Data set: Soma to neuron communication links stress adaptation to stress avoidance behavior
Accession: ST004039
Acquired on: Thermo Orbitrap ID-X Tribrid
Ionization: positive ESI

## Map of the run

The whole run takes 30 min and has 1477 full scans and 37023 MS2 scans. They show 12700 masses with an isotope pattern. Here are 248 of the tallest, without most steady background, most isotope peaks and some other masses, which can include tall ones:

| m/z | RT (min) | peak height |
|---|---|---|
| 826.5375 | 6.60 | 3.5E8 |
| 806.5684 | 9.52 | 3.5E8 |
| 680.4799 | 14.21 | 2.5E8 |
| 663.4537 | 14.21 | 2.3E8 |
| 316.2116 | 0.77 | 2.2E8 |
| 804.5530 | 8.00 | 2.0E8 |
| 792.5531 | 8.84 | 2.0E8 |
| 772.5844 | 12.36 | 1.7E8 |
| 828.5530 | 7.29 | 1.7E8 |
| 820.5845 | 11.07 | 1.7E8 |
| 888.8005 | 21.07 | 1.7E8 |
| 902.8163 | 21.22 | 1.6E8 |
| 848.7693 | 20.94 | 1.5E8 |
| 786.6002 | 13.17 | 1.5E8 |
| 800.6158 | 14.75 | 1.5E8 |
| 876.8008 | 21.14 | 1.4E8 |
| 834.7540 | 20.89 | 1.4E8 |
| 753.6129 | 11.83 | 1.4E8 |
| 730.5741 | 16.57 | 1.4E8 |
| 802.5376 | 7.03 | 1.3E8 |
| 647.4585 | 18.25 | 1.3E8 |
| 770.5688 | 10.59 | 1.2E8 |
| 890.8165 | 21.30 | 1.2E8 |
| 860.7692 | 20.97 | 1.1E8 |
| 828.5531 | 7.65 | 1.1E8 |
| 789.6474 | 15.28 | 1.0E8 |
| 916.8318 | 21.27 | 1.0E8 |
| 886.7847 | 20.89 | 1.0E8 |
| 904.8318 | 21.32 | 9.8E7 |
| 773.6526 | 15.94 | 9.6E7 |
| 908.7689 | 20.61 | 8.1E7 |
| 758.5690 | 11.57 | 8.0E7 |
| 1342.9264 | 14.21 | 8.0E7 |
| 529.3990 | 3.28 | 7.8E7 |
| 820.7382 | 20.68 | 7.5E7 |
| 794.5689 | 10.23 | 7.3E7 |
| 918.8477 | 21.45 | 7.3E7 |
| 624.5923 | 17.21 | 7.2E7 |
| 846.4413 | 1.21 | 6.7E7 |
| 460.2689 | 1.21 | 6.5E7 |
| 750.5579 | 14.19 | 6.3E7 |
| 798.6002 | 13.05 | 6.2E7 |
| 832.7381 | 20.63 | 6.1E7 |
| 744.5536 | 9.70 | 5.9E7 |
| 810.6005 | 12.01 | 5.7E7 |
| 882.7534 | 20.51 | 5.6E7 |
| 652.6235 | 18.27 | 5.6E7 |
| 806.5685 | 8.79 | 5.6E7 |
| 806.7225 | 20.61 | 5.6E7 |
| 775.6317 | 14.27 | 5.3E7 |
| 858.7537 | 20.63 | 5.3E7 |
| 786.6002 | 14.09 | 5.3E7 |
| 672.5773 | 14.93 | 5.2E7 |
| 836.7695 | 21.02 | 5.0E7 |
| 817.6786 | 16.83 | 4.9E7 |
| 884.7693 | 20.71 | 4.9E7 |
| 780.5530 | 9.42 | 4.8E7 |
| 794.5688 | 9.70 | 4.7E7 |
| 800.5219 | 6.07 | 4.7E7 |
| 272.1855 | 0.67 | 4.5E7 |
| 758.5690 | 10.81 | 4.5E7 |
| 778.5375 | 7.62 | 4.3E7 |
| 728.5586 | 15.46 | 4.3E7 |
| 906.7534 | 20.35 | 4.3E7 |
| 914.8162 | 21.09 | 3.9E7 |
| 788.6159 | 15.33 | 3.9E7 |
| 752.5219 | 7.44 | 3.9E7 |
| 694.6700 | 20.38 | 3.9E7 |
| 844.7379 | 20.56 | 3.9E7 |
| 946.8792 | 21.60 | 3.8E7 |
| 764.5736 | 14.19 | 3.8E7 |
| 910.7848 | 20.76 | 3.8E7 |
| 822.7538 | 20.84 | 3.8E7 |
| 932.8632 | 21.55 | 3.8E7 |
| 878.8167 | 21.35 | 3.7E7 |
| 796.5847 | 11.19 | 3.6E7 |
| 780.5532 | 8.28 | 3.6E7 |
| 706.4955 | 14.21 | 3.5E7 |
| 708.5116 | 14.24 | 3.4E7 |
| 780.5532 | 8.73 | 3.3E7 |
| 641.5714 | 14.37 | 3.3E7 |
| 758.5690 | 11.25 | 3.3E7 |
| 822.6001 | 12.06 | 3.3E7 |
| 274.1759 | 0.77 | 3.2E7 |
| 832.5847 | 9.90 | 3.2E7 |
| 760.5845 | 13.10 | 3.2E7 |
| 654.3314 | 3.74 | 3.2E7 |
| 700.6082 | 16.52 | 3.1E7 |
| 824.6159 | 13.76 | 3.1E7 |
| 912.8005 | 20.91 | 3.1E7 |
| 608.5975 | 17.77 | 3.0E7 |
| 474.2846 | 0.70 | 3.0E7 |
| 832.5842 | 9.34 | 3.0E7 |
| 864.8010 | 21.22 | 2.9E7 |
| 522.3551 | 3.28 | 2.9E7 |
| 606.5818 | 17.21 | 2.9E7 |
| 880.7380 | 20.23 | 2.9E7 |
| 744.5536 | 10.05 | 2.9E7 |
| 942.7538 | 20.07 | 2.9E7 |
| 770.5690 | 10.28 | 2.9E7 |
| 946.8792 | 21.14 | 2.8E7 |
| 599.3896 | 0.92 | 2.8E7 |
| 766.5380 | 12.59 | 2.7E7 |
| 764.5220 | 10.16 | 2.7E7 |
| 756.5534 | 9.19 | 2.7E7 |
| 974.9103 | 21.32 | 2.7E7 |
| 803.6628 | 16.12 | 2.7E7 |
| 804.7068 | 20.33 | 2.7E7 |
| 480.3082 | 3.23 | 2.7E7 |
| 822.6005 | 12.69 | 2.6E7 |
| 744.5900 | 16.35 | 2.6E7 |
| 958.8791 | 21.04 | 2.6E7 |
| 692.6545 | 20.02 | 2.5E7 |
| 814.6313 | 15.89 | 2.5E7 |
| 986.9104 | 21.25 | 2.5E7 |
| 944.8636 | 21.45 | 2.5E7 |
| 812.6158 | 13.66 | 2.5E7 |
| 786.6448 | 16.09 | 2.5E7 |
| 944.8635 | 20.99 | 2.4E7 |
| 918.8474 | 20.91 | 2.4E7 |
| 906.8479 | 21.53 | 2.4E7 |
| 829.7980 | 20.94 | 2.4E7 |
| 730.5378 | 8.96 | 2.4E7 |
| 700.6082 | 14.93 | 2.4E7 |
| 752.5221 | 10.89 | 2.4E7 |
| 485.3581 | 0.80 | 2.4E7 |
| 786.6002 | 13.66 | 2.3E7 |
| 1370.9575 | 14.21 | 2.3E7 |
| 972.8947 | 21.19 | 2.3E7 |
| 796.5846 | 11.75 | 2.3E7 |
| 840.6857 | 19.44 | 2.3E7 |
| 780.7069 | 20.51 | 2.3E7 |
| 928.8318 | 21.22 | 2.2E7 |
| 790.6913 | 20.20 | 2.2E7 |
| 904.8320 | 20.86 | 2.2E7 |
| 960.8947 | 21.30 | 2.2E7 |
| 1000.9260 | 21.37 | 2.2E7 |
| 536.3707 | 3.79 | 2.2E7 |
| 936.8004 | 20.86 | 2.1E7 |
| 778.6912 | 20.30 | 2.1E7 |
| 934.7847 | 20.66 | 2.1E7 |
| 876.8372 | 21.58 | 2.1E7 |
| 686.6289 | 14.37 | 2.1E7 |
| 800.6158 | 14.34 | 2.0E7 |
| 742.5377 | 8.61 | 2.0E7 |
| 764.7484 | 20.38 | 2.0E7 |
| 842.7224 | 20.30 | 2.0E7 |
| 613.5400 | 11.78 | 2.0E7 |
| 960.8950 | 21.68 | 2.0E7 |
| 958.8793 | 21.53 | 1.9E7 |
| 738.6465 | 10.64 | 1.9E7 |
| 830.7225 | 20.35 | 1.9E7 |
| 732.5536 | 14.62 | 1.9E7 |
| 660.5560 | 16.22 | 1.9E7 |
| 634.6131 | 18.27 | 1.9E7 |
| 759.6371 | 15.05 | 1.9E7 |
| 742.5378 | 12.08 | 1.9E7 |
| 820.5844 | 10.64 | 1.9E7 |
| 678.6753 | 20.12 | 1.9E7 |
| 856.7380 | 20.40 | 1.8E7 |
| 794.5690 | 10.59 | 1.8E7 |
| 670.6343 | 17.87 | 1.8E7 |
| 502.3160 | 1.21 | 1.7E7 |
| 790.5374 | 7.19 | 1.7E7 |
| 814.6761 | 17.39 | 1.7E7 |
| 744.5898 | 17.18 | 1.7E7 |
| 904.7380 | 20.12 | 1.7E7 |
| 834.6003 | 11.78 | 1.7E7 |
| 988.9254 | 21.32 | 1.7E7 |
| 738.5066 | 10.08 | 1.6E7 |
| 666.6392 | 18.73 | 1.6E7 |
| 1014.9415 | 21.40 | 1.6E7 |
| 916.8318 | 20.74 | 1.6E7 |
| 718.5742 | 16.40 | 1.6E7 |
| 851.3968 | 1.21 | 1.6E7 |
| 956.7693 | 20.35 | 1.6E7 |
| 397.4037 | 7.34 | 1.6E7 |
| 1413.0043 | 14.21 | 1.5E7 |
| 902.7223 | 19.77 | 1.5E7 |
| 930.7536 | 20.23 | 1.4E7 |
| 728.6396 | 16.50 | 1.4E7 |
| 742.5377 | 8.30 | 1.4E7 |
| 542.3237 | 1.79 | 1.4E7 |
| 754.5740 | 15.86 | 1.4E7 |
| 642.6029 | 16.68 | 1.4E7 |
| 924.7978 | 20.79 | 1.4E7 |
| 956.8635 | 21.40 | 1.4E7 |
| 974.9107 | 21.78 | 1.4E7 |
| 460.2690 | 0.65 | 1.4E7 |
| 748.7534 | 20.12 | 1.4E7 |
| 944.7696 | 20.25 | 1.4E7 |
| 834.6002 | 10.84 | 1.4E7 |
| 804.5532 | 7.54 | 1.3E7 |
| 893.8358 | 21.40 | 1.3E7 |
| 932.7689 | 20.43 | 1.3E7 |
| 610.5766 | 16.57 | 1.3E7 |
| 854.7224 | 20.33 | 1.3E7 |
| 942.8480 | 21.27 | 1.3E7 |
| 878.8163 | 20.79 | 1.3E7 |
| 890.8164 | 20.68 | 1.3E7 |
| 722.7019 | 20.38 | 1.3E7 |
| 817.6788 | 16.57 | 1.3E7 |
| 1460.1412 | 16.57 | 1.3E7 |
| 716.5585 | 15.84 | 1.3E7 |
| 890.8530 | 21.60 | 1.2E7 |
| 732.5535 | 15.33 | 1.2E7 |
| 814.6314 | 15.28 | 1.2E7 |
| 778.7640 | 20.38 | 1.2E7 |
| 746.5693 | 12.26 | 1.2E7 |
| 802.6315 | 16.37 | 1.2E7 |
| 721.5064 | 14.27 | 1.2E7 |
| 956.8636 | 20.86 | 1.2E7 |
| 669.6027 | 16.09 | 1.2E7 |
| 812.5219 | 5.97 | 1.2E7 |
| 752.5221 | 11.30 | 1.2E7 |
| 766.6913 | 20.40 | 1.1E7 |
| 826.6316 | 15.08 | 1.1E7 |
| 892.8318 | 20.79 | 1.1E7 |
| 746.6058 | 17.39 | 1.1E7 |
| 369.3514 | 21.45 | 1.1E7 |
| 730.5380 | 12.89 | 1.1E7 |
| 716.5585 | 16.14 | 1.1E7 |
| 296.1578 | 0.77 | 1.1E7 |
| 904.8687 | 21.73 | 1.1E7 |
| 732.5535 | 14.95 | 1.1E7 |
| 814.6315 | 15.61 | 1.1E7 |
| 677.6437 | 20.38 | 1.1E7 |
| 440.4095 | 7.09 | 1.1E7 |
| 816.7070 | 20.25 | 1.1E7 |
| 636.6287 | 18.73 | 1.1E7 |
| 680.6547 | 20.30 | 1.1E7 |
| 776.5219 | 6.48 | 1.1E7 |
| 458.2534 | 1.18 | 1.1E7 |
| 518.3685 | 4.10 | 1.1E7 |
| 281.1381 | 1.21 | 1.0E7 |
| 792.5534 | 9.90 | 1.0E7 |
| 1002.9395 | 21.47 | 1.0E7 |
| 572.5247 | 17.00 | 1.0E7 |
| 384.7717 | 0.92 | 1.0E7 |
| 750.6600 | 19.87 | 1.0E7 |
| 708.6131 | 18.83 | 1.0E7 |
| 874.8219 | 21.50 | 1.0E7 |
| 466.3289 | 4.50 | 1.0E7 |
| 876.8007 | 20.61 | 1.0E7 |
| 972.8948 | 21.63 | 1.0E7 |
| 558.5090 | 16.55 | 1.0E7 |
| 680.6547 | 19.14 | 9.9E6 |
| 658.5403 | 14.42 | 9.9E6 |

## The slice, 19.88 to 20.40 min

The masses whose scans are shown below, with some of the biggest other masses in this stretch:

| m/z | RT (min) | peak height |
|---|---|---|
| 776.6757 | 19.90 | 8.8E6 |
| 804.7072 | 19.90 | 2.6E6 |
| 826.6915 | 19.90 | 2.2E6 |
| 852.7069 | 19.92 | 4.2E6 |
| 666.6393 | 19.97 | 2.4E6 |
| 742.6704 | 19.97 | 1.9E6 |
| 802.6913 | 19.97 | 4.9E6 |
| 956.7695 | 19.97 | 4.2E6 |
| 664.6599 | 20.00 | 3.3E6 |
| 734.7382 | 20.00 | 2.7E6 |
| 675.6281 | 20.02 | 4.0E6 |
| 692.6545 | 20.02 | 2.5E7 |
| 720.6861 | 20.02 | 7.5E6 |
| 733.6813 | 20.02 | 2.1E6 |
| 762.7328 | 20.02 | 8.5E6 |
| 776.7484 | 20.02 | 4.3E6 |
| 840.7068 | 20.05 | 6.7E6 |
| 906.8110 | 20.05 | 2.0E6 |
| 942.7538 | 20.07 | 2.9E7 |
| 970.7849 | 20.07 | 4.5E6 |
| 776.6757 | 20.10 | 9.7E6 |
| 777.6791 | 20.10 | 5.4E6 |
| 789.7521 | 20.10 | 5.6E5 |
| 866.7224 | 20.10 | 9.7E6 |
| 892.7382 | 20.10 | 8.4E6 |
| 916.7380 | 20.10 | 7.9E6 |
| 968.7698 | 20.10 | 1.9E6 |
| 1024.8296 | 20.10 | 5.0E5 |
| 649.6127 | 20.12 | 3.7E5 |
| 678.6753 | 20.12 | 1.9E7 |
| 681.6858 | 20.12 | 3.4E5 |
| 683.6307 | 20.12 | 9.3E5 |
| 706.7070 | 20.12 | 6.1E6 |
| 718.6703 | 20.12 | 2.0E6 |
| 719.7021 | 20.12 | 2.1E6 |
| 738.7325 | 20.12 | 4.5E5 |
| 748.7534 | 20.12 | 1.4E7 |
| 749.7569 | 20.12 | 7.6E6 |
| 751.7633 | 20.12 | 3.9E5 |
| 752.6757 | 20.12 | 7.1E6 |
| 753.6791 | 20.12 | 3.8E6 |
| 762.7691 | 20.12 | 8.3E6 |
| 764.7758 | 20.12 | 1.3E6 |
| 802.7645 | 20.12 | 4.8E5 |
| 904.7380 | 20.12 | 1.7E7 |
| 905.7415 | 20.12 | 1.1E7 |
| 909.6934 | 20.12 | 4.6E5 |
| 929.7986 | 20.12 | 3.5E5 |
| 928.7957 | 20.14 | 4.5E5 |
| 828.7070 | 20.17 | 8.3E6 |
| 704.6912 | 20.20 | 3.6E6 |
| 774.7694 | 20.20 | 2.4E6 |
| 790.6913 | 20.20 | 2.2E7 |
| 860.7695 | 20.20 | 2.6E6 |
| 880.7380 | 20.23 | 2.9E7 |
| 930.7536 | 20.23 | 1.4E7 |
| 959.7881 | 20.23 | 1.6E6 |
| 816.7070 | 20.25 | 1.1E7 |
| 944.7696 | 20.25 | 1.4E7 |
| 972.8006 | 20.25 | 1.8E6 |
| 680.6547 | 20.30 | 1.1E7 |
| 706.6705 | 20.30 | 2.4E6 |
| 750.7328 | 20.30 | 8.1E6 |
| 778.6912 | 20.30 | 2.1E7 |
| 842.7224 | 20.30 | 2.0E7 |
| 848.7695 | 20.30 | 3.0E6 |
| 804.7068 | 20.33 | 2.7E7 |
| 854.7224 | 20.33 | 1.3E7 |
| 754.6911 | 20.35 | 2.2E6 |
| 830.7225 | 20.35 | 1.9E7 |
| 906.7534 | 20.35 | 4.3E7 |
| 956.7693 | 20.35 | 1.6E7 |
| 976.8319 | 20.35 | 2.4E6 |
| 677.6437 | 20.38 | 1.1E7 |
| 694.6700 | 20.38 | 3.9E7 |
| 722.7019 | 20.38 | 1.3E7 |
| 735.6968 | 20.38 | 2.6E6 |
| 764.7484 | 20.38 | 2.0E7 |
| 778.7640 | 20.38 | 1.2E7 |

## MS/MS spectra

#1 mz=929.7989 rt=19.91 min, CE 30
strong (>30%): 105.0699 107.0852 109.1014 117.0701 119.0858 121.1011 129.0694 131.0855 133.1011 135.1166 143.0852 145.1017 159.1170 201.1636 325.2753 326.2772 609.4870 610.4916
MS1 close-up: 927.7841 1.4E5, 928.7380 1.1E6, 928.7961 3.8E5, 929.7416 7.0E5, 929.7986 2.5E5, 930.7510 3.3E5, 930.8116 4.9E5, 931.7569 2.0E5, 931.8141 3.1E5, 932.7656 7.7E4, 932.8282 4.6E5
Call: By mass alone: 159.1170 C12H15+, 143.0852 C11H11+, 135.1166 C10H15+, 133.1011 C10H13+, 131.0855 C10H11+, 129.0694 C10H9+, 121.1011 C9H13+, 119.0858 C9H11+, 117.0701 C9H9+, 109.1014 C8H13+, 107.0852 C8H11+, 105.0699 C8H9+. No confident formula. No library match. The spectrum may be mixed.

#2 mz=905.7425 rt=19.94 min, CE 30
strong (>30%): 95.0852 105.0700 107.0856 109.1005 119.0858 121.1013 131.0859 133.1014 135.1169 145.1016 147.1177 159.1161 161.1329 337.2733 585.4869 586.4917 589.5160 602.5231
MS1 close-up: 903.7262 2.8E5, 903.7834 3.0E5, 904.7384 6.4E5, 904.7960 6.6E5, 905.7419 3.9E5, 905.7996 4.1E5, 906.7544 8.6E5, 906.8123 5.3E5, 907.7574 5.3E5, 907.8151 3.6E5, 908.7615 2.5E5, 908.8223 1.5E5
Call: The ion is C58H98NO6+. What was isolated is the M+1 isotope of that ion. The spectrum may be mixed.

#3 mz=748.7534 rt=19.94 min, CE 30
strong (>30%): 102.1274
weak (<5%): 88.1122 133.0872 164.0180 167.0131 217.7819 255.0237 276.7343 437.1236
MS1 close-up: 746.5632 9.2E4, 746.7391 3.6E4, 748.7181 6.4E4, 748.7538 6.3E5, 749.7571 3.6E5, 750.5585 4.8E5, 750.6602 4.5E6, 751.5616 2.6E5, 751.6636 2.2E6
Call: Ion formula probably C49H98NO3+. This scan alone may not settle the call.
Peak assignments: 102.1274: C6H16N+ | 88.1122: C5H14N+

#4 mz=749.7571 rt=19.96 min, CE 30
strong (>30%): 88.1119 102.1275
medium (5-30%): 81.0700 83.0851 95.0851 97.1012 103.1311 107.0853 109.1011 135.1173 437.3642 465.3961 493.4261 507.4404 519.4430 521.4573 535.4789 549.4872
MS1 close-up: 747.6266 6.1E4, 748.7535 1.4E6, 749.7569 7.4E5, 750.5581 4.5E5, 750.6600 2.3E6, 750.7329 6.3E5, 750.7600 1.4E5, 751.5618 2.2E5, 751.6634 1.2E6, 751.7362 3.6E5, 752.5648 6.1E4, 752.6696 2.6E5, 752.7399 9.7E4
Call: Ion formula probably C49H98NO3+. What was isolated is the M+1 isotope of that ion.

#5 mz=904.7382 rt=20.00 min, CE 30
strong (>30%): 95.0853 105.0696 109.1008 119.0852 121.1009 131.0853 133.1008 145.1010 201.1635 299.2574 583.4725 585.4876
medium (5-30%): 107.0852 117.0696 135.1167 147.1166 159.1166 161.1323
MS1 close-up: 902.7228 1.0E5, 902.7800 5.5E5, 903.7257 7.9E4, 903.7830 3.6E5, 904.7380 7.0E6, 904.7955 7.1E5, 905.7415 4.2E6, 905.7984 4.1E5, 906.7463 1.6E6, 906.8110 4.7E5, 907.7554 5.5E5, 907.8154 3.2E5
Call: triacylglycerol; TG 55:9; C58H94O6; [M+NH4]+.
Peak assignments: 585.4876: C38H65O4+ | 583.4725: C38H63O4+ | 299.2574: C18H35O3+ | 201.1635: C15H21+ | 161.1323: C12H17+ | 159.1166: C12H15+ | 147.1166: C11H15+ | 145.1010: C11H13+ | 135.1167: C10H15+ | 133.1008: C10H13+ | 131.0853: C10H11+ | 121.1009: C9H13+ | 119.0852: C9H11+ | 117.0696: C9H9+ | 109.1008: C8H13+ | 107.0852: C8H11+ | 105.0696: C8H9+ | 95.0853: C7H11+

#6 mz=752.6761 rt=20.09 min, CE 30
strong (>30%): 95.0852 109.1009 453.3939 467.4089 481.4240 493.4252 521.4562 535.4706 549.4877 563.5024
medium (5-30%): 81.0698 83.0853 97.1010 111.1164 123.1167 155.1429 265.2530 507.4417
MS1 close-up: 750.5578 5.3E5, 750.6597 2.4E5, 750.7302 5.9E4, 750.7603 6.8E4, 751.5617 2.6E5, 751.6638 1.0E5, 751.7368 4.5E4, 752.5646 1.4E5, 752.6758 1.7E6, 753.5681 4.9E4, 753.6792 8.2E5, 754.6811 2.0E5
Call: The ion is C46H90NO6+. Class: Glycerolipids.
Peak assignments: 563.5024: C36H67O4+ | 549.4877: C35H65O4+ | 535.4706: C34H63O4+ | 521.4562: C33H61O4+ | 493.4252: C31H57O4+ | 481.4240: C30H57O4+ | 467.4089: C29H55O4+ | 453.3939: C28H53O4+ | 265.2530: C18H33O+ | 155.1429: C10H19O+ | 123.1167: C9H15+ | 111.1164: C8H15+ | 109.1009: C8H13+ | 97.1010: C7H13+ | 95.0852: C7H11+ | 83.0853: C6H11+ | 81.0698: C6H9+

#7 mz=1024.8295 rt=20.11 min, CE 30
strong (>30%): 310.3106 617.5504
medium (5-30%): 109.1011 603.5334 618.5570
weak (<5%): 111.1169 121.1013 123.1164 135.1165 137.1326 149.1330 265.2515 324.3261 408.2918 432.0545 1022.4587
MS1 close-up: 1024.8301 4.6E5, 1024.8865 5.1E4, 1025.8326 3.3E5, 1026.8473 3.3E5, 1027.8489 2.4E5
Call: Likely formula C60H114NO9P ([M+H]+, ion C60H115NO9P+). Class: Glycerophospholipids.
Peak assignments: 618.5570: C36H77NO4P+ | 617.5504: C40H73O4+ | 603.5334: C39H71O4+ | 310.3106: C20H40NO+ | 265.2515: C18H33O+ | 123.1164: C9H15+ | 121.1013: C9H13+ | 109.1011: C8H13+
Ranked candidates for C60H114NO9P [M+H]+: CCCCCCCCC=CCCCCCCCC(=O)OC(COC(=O)CCCCCCCC=CCCCCCCCCC)COP(=O)(O)OCCNC(=O)CCCCCCCCCCCCCCCCC (in silico): 0.06 | CCCCCCCCC=CCCCCCCCC(=O)OCC(COP(=O)(O)OCCNC(=O)CCCCCCCCCCCCCCCCC)OC(=O)CCCCCCCC=CCCCCCCCCC (in silico): 0.05 | other: 0.89

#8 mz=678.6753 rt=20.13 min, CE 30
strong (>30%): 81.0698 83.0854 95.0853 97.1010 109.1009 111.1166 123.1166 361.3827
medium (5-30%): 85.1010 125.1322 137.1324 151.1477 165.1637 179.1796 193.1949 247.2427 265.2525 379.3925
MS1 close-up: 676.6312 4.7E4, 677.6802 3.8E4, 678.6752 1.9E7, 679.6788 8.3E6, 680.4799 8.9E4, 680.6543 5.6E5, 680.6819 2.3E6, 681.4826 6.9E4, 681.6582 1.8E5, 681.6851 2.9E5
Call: The ion is C44H88NO3+.
Peak assignments: 379.3925: C26H51O+ | 361.3827: C26H49+ | 265.2525: C18H33O+ | 193.1949: C14H25+ | 179.1796: C13H23+ | 165.1637: C12H21+ | 151.1477: C11H19+ | 137.1324: C10H17+ | 125.1322: C9H17+ | 123.1166: C9H15+ | 111.1166: C8H15+ | 109.1009: C8H13+ | 97.1010: C7H13+ | 95.0853: C7H11+ | 85.1010: C6H13+ | 83.0854: C6H11+ | 81.0698: C6H9+

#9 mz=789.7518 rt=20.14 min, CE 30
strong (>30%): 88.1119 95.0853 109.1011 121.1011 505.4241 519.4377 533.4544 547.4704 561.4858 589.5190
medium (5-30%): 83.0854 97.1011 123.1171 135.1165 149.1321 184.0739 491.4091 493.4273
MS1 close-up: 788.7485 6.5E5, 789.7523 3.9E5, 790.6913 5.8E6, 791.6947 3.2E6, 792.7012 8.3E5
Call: By mass alone: 149.1321 C11H17+, 135.1165 C10H15+, 121.1011 C9H13+, 109.1011 C8H13+, 97.1011 C7H13+, 95.0853 C7H11+, 88.1119 C5H14N+, 83.0854 C6H11+. No confident formula. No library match.

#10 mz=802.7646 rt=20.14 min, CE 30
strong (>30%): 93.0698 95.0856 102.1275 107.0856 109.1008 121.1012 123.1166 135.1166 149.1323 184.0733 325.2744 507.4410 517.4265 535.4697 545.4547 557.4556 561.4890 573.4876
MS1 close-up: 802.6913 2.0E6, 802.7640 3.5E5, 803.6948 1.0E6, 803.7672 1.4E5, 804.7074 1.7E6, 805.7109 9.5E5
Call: By mass alone: 149.1323 C11H17+, 135.1166 C10H15+, 123.1166 C9H15+, 121.1012 C9H13+, 109.1008 C8H13+, 107.0856 C8H11+, 102.1275 C6H16N+, 95.0856 C7H11+, 93.0698 C7H9+. No confident formula. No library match. The spectrum may be mixed.

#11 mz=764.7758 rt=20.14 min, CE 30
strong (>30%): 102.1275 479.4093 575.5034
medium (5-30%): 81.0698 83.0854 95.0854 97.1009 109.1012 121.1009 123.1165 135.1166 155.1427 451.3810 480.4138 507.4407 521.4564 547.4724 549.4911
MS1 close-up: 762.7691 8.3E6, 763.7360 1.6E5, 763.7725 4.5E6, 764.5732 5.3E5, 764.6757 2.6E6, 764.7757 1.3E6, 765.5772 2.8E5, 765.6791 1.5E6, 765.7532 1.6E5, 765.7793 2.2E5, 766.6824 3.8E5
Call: By mass alone: 155.1427 C10H19O+, 135.1166 C10H15+, 123.1165 C9H15+, 121.1009 C9H13+, 109.1012 C8H13+, 102.1275 C6H16N+, 97.1009 C7H13+, 95.0854 C7H11+, 83.0854 C6H11+, 81.0698 C6H9+. No confident formula. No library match. The spectrum may be mixed.

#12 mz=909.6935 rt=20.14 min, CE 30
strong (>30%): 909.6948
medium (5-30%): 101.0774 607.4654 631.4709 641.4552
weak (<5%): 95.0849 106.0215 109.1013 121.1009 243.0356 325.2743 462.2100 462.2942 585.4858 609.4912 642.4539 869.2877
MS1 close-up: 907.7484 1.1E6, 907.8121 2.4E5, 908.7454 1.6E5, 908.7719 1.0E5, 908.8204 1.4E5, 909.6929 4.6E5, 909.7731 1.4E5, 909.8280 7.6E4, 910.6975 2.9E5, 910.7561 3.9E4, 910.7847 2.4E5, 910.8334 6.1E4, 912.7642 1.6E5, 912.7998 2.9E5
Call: Elutes with scan 5, and together they fit one molecule, C58H94O6, as [M+NH4]+ there and [M+Na]+ here. That would make the ion C58H94NaO6+.

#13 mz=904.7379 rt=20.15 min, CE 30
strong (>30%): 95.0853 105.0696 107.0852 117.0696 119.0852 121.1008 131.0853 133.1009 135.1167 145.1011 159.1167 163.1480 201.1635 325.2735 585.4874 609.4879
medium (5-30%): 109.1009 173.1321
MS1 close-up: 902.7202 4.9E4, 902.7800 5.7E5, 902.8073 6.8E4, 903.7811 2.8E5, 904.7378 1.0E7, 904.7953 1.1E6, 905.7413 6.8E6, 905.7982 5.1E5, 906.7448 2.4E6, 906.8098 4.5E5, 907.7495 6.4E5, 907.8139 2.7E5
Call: Ion formula probably C58H98NO6+.
Peak assignments: 609.4879: C40H65O4+ | 585.4874: C38H65O4+ | 325.2735: C20H37O3+ | 201.1635: C15H21+ | 173.1321: C13H17+ | 163.1480: C12H19+ | 159.1167: C12H15+ | 145.1011: C11H13+ | 135.1167: C10H15+ | 133.1009: C10H13+ | 131.0853: C10H11+ | 121.1008: C9H13+ | 119.0852: C9H11+ | 117.0696: C9H9+ | 109.1009: C8H13+ | 107.0852: C8H11+ | 105.0696: C8H9+ | 95.0853: C7H11+

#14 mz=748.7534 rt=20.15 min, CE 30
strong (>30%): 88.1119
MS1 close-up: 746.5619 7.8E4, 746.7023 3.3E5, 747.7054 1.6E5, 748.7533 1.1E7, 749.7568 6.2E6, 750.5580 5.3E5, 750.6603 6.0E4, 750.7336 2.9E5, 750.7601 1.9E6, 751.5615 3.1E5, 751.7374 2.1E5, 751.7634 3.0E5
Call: Ion formula probably C49H98NO3+. This scan alone may not settle the call.
Peak assignments: 88.1119: C5H14N+

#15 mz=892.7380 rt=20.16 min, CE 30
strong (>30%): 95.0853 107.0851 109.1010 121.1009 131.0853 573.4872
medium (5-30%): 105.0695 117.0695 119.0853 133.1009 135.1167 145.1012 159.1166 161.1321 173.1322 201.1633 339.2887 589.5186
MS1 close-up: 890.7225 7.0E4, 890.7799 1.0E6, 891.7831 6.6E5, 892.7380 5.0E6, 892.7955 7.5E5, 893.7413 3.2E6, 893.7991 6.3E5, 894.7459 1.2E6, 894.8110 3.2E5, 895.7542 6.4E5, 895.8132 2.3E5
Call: Ion formula probably C57H98NO6+.
Peak assignments: 589.5186: C38H69O4+ | 573.4872: C37H65O4+ | 339.2887: C21H39O3+ | 201.1633: C15H21+ | 173.1322: C13H17+ | 161.1321: C12H17+ | 159.1166: C12H15+ | 145.1012: C11H13+ | 135.1167: C10H15+ | 133.1009: C10H13+ | 131.0853: C10H11+ | 121.1009: C9H13+ | 119.0853: C9H11+ | 117.0695: C9H9+ | 109.1010: C8H13+ | 107.0851: C8H11+ | 105.0695: C8H9+ | 95.0853: C7H11+

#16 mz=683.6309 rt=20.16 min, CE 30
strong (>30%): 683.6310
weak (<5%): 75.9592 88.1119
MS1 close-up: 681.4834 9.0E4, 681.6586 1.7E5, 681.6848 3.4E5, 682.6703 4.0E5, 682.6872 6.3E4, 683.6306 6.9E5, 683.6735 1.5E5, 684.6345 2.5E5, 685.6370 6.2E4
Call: The ion is C44H84NaO3+. Another ion of the same compound would help confirm this.

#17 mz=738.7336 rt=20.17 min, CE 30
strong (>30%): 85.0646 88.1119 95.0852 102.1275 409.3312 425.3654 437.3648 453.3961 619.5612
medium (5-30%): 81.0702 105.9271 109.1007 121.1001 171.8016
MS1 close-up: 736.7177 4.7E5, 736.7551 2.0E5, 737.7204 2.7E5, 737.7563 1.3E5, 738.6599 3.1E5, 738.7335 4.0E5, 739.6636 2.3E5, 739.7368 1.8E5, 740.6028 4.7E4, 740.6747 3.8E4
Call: By mass alone: 109.1007 C8H13+, 102.1275 C6H16N+, 95.0852 C7H11+, 88.1119 C5H14N+, 85.0646 C5H9O+. No confident formula. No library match.

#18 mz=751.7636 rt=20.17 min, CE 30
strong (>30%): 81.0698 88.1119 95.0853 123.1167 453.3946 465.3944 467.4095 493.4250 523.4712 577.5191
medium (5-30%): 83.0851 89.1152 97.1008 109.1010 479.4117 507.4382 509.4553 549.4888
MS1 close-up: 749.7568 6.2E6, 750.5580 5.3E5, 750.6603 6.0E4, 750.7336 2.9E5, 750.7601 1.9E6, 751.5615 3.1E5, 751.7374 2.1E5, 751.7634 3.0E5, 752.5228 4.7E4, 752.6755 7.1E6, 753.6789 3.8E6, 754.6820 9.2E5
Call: By mass alone: 123.1167 C9H15+, 109.1010 C8H13+, 97.1008 C7H13+, 95.0853 C7H11+, 88.1119 C5H14N+, 83.0851 C6H11+, 81.0698 C6H9+. No confident formula. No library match. The spectrum may be mixed.

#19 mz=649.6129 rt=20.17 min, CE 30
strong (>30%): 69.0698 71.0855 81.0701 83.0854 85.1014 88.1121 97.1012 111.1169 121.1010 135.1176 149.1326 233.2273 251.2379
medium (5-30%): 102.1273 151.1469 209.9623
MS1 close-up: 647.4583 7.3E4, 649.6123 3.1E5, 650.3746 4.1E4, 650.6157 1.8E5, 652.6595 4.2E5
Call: Ion formula probably C42H81O4+.
Peak assignments: 151.1469: C11H19+ | 149.1326: C11H17+ | 135.1176: C10H15+ | 121.1010: C9H13+ | 111.1169: C8H15+ | 97.1012: C7H13+ | 85.1014: C6H13+ | 83.0854: C6H11+ | 81.0701: C6H9+ | 71.0855: C5H11+ | 69.0698: C5H9+

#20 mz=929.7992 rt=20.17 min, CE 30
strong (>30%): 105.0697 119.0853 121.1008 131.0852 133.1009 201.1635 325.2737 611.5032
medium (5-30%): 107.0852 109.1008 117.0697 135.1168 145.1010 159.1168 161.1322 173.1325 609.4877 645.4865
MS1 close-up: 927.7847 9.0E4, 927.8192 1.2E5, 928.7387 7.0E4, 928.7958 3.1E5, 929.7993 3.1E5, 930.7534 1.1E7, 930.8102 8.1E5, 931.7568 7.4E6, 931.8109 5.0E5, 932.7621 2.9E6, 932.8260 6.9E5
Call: By mass alone: 173.1325 C13H17+, 161.1322 C12H17+, 159.1168 C12H15+, 145.1010 C11H13+, 135.1168 C10H15+, 133.1009 C10H13+, 131.0852 C10H11+, 121.1008 C9H13+, 119.0853 C9H11+, 117.0697 C9H9+, 109.1008 C8H13+, 107.0852 C8H11+, 105.0697 C8H9+. No confident formula. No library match.

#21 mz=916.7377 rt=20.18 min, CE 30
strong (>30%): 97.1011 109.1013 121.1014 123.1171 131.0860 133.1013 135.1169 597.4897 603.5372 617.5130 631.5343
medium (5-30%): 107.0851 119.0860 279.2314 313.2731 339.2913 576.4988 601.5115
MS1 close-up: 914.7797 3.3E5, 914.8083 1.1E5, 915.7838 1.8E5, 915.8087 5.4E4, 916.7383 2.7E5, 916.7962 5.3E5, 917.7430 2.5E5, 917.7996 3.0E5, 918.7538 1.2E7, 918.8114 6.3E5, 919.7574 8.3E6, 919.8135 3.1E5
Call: Ion formula probably C59H98NO6+. The spectrum may be mixed.
Peak assignments: 617.5130: C39H69O5+ | 603.5372: C42H69NO+• | 597.4897: C42H63NO+• | 576.4988: C36H66NO4+ | 339.2913: C24H37N+• | 313.2731: C19H37O3+ | 279.2314: C18H31O2+ | 135.1169: C10H15+ | 133.1013: C10H13+ | 131.0860: C10H11+ | 123.1171: C9H15+ | 121.1014: C9H13+ | 119.0860: C9H11+ | 109.1013: C8H13+ | 107.0851: C8H11+ | 97.1011: C7H13+

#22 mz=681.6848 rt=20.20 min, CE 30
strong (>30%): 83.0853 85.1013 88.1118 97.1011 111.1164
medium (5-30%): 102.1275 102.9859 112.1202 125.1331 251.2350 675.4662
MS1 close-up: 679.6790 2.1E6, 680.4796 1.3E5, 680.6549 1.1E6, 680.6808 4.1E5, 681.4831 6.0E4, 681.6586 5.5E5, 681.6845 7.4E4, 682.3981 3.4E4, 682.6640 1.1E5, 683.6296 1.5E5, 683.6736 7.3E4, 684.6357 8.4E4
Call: By mass alone: 111.1164 C8H15+, 102.1275 C6H16N+, 97.1011 C7H13+, 88.1118 C5H14N+, 85.1013 C6H13+, 83.0853 C6H11+. Ranked ion formulas (unconfirmed): C43H89N2O3+ 0.14. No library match. The spectrum may be mixed.

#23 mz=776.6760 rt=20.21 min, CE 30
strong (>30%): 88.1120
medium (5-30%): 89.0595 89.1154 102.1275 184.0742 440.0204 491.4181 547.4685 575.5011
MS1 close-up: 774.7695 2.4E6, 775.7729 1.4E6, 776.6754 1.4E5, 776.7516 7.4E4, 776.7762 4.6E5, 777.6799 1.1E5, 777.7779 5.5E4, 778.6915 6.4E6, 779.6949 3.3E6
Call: Ion formula probably C48H90NO6+. The spectrum may be mixed.
Peak assignments: 575.5011: C37H67O4+

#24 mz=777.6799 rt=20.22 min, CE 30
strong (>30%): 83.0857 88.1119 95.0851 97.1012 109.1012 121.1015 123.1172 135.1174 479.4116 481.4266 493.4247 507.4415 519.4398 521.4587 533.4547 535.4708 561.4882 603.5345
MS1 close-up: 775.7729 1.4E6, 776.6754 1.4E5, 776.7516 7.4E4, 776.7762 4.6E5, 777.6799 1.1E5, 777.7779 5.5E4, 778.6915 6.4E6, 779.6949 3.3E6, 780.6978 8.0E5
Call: Ion formula probably C48H90NO6+. What was isolated is the M+1 isotope of that ion.

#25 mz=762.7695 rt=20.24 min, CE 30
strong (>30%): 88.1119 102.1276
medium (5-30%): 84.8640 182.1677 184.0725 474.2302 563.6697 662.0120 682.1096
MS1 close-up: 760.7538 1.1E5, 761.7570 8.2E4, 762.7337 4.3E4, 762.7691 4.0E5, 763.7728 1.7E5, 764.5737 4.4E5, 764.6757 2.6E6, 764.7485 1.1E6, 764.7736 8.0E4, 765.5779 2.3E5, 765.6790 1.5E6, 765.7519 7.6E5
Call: Ion formula probably C50H100NO3+. This scan alone may not settle the call.
Peak assignments: 102.1276: C6H16N+ | 88.1119: C5H14N+

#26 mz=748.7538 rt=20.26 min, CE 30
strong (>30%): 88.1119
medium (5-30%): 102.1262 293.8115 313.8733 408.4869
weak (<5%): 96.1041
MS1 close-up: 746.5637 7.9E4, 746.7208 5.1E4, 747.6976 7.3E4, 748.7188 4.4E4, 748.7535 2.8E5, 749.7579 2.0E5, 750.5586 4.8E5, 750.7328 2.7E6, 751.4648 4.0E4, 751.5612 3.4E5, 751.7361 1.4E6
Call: Ion formula probably C49H98NO3+. This scan alone may not settle the call.
Peak assignments: 88.1119: C5H14N+

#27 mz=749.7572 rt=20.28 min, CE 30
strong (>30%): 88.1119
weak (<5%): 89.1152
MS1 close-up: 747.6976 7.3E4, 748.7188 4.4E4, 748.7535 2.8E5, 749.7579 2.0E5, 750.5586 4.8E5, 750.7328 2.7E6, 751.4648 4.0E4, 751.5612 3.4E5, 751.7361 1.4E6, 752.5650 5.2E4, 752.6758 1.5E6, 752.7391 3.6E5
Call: Ion formula probably C49H98NO3+. What was isolated is the M+1 isotope of that ion.

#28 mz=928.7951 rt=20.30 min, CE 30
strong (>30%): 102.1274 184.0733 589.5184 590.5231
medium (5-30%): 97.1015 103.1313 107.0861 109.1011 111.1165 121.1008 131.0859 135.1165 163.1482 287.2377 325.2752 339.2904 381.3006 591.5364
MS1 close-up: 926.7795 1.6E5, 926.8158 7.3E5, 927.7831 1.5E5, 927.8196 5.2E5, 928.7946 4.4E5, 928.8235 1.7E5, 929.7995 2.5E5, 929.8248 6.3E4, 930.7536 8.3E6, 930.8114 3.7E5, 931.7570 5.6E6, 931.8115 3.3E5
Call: By mass alone: 163.1482 C12H19+, 135.1165 C10H15+, 121.1008 C9H13+, 111.1165 C8H15+, 109.1011 C8H13+, 102.1274 C6H16N+. No confident formula. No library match.

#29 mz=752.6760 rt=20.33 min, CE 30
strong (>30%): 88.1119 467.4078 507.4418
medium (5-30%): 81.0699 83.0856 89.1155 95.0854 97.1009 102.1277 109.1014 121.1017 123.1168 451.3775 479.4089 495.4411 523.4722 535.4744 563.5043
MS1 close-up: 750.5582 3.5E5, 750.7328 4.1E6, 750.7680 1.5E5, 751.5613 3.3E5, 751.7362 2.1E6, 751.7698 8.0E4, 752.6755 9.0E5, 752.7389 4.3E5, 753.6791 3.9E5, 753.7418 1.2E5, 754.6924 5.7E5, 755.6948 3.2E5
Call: The ion is C46H90NO6+.
Peak assignments: 523.4722: C33H63O4+ | 495.4411: C31H59O4+ | 479.4089: C30H55O4+ | 467.4078: C29H55O4+ | 451.3775: C28H51O4+ | 123.1168: C9H15+ | 121.1017: C9H13+ | 109.1014: C8H13+ | 97.1009: C7H13+ | 95.0854: C7H11+ | 83.0856: C6H11+ | 81.0699: C6H9+

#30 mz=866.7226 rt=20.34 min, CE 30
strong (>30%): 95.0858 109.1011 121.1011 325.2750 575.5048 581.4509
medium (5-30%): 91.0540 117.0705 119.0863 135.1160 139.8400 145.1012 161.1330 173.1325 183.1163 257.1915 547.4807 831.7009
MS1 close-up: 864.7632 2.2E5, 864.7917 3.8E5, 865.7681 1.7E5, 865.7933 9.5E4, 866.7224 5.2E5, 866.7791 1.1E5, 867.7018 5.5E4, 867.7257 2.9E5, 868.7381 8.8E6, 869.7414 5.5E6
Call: The ion is C55H96NO6+. Class: Glycerolipids.
Peak assignments: 575.5048: C40H65NO+• | 325.2750: C23H35N+• | 183.1163: C14H15+ | 173.1325: C13H17+ | 161.1330: C12H17+ | 145.1012: C11H13+ | 135.1160: C10H15+ | 121.1011: C9H13+ | 117.0705: C9H9+ | 109.1011: C8H13+ | 95.0858: C7H11+ | 91.0540: C7H7+

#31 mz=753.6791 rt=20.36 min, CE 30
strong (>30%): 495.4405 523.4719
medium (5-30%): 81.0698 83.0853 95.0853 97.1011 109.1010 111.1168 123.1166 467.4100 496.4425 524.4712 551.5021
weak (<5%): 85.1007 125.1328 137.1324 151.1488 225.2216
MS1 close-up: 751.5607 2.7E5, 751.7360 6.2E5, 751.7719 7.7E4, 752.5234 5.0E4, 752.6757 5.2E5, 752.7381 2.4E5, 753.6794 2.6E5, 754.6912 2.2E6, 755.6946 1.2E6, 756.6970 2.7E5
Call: Ion formula probably C46H90NO6+.

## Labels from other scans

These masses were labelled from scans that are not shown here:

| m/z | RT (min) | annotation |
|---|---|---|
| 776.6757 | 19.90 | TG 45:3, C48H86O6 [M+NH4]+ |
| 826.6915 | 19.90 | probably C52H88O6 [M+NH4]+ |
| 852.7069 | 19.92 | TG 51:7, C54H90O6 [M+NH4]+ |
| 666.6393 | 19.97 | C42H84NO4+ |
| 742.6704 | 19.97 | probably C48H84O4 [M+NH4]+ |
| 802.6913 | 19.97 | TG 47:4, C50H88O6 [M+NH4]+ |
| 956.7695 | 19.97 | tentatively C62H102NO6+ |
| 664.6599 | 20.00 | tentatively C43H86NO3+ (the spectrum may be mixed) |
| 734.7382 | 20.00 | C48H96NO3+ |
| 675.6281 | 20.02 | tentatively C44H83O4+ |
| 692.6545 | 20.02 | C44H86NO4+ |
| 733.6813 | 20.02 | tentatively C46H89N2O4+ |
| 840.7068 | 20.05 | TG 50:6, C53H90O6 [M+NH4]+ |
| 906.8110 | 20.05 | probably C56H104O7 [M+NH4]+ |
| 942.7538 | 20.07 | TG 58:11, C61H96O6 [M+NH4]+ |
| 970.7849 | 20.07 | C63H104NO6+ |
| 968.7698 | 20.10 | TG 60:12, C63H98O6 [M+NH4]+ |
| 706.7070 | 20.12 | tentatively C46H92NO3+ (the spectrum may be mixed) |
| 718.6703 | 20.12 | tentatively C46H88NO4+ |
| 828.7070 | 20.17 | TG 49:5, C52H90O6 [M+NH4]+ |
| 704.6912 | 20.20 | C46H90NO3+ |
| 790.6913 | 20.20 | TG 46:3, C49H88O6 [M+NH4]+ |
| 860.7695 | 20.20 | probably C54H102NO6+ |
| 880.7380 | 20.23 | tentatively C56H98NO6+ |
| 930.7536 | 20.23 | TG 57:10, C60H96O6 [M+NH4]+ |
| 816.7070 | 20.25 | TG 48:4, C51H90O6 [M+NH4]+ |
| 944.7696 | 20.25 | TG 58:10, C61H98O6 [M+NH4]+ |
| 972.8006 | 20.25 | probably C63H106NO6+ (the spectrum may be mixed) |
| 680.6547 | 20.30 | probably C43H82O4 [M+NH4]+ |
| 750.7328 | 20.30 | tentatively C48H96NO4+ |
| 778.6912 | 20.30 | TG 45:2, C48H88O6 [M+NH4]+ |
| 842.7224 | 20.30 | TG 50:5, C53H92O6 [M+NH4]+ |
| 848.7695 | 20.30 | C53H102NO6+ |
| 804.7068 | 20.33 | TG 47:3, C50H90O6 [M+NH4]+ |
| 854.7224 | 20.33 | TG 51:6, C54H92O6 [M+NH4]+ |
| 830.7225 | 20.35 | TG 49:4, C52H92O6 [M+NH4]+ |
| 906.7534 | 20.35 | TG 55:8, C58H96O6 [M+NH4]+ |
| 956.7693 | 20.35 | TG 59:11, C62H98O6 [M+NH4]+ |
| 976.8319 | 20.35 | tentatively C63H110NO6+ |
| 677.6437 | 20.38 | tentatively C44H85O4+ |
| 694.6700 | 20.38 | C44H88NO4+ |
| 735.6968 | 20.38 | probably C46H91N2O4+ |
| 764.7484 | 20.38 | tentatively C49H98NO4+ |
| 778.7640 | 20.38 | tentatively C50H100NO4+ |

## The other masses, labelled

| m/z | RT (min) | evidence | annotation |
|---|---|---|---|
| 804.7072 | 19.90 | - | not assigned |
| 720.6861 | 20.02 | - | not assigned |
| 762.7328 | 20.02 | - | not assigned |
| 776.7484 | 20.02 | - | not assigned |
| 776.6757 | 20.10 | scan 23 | tentatively C48H90NO6+ (the spectrum may be mixed) |
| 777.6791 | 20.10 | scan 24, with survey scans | probably an isotope peak of 776.6757 |
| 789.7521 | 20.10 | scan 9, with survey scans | probably an isotope peak of 788.7486 |
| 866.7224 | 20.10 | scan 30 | C55H96NO6+ |
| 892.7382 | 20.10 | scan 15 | tentatively C57H98NO6+ |
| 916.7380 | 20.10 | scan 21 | tentatively C59H98NO6+ (the spectrum may be mixed) |
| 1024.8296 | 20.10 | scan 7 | probably C60H114NO9P [M+H]+ |
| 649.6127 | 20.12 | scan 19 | tentatively C42H81O4+ |
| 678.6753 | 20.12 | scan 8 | C44H88NO3+ |
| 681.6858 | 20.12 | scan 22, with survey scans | probably an isotope peak of 678.6753 |
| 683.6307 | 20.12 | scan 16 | probably C44H84NaO3+ |
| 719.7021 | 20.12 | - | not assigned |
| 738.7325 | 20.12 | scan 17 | not assigned |
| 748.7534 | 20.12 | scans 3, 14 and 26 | tentatively C49H98NO3+ |
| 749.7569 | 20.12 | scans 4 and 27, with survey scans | probably an isotope peak of 748.7534 |
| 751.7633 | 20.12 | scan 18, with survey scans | probably an isotope peak of 748.7534 |
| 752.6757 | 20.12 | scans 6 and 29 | C46H90NO6+ |
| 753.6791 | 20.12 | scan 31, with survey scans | probably an isotope peak of 752.6757 |
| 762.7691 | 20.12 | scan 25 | tentatively C50H100NO3+ |
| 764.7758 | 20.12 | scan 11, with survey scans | probably an isotope peak of 762.7691 |
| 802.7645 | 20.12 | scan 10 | not assigned |
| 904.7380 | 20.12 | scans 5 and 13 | TG 55:9, C58H94O6 [M+NH4]+ |
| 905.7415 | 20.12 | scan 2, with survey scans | probably an isotope peak of 904.7380 |
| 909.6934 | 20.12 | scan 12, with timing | probably [M+Na]+ of the molecule that gives 904.7380 (TG 55:9) |
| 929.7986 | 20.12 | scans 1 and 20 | not assigned |
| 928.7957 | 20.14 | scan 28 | not assigned |
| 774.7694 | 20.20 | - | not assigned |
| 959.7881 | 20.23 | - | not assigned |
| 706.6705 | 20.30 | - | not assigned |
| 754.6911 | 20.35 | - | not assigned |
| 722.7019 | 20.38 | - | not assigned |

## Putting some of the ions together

- At 20.12 min, 2 masses probably come from one molecule, TG 55:9 (C58H94O6): 904.7380 [M+NH4]+ and 909.6934 [M+Na]+.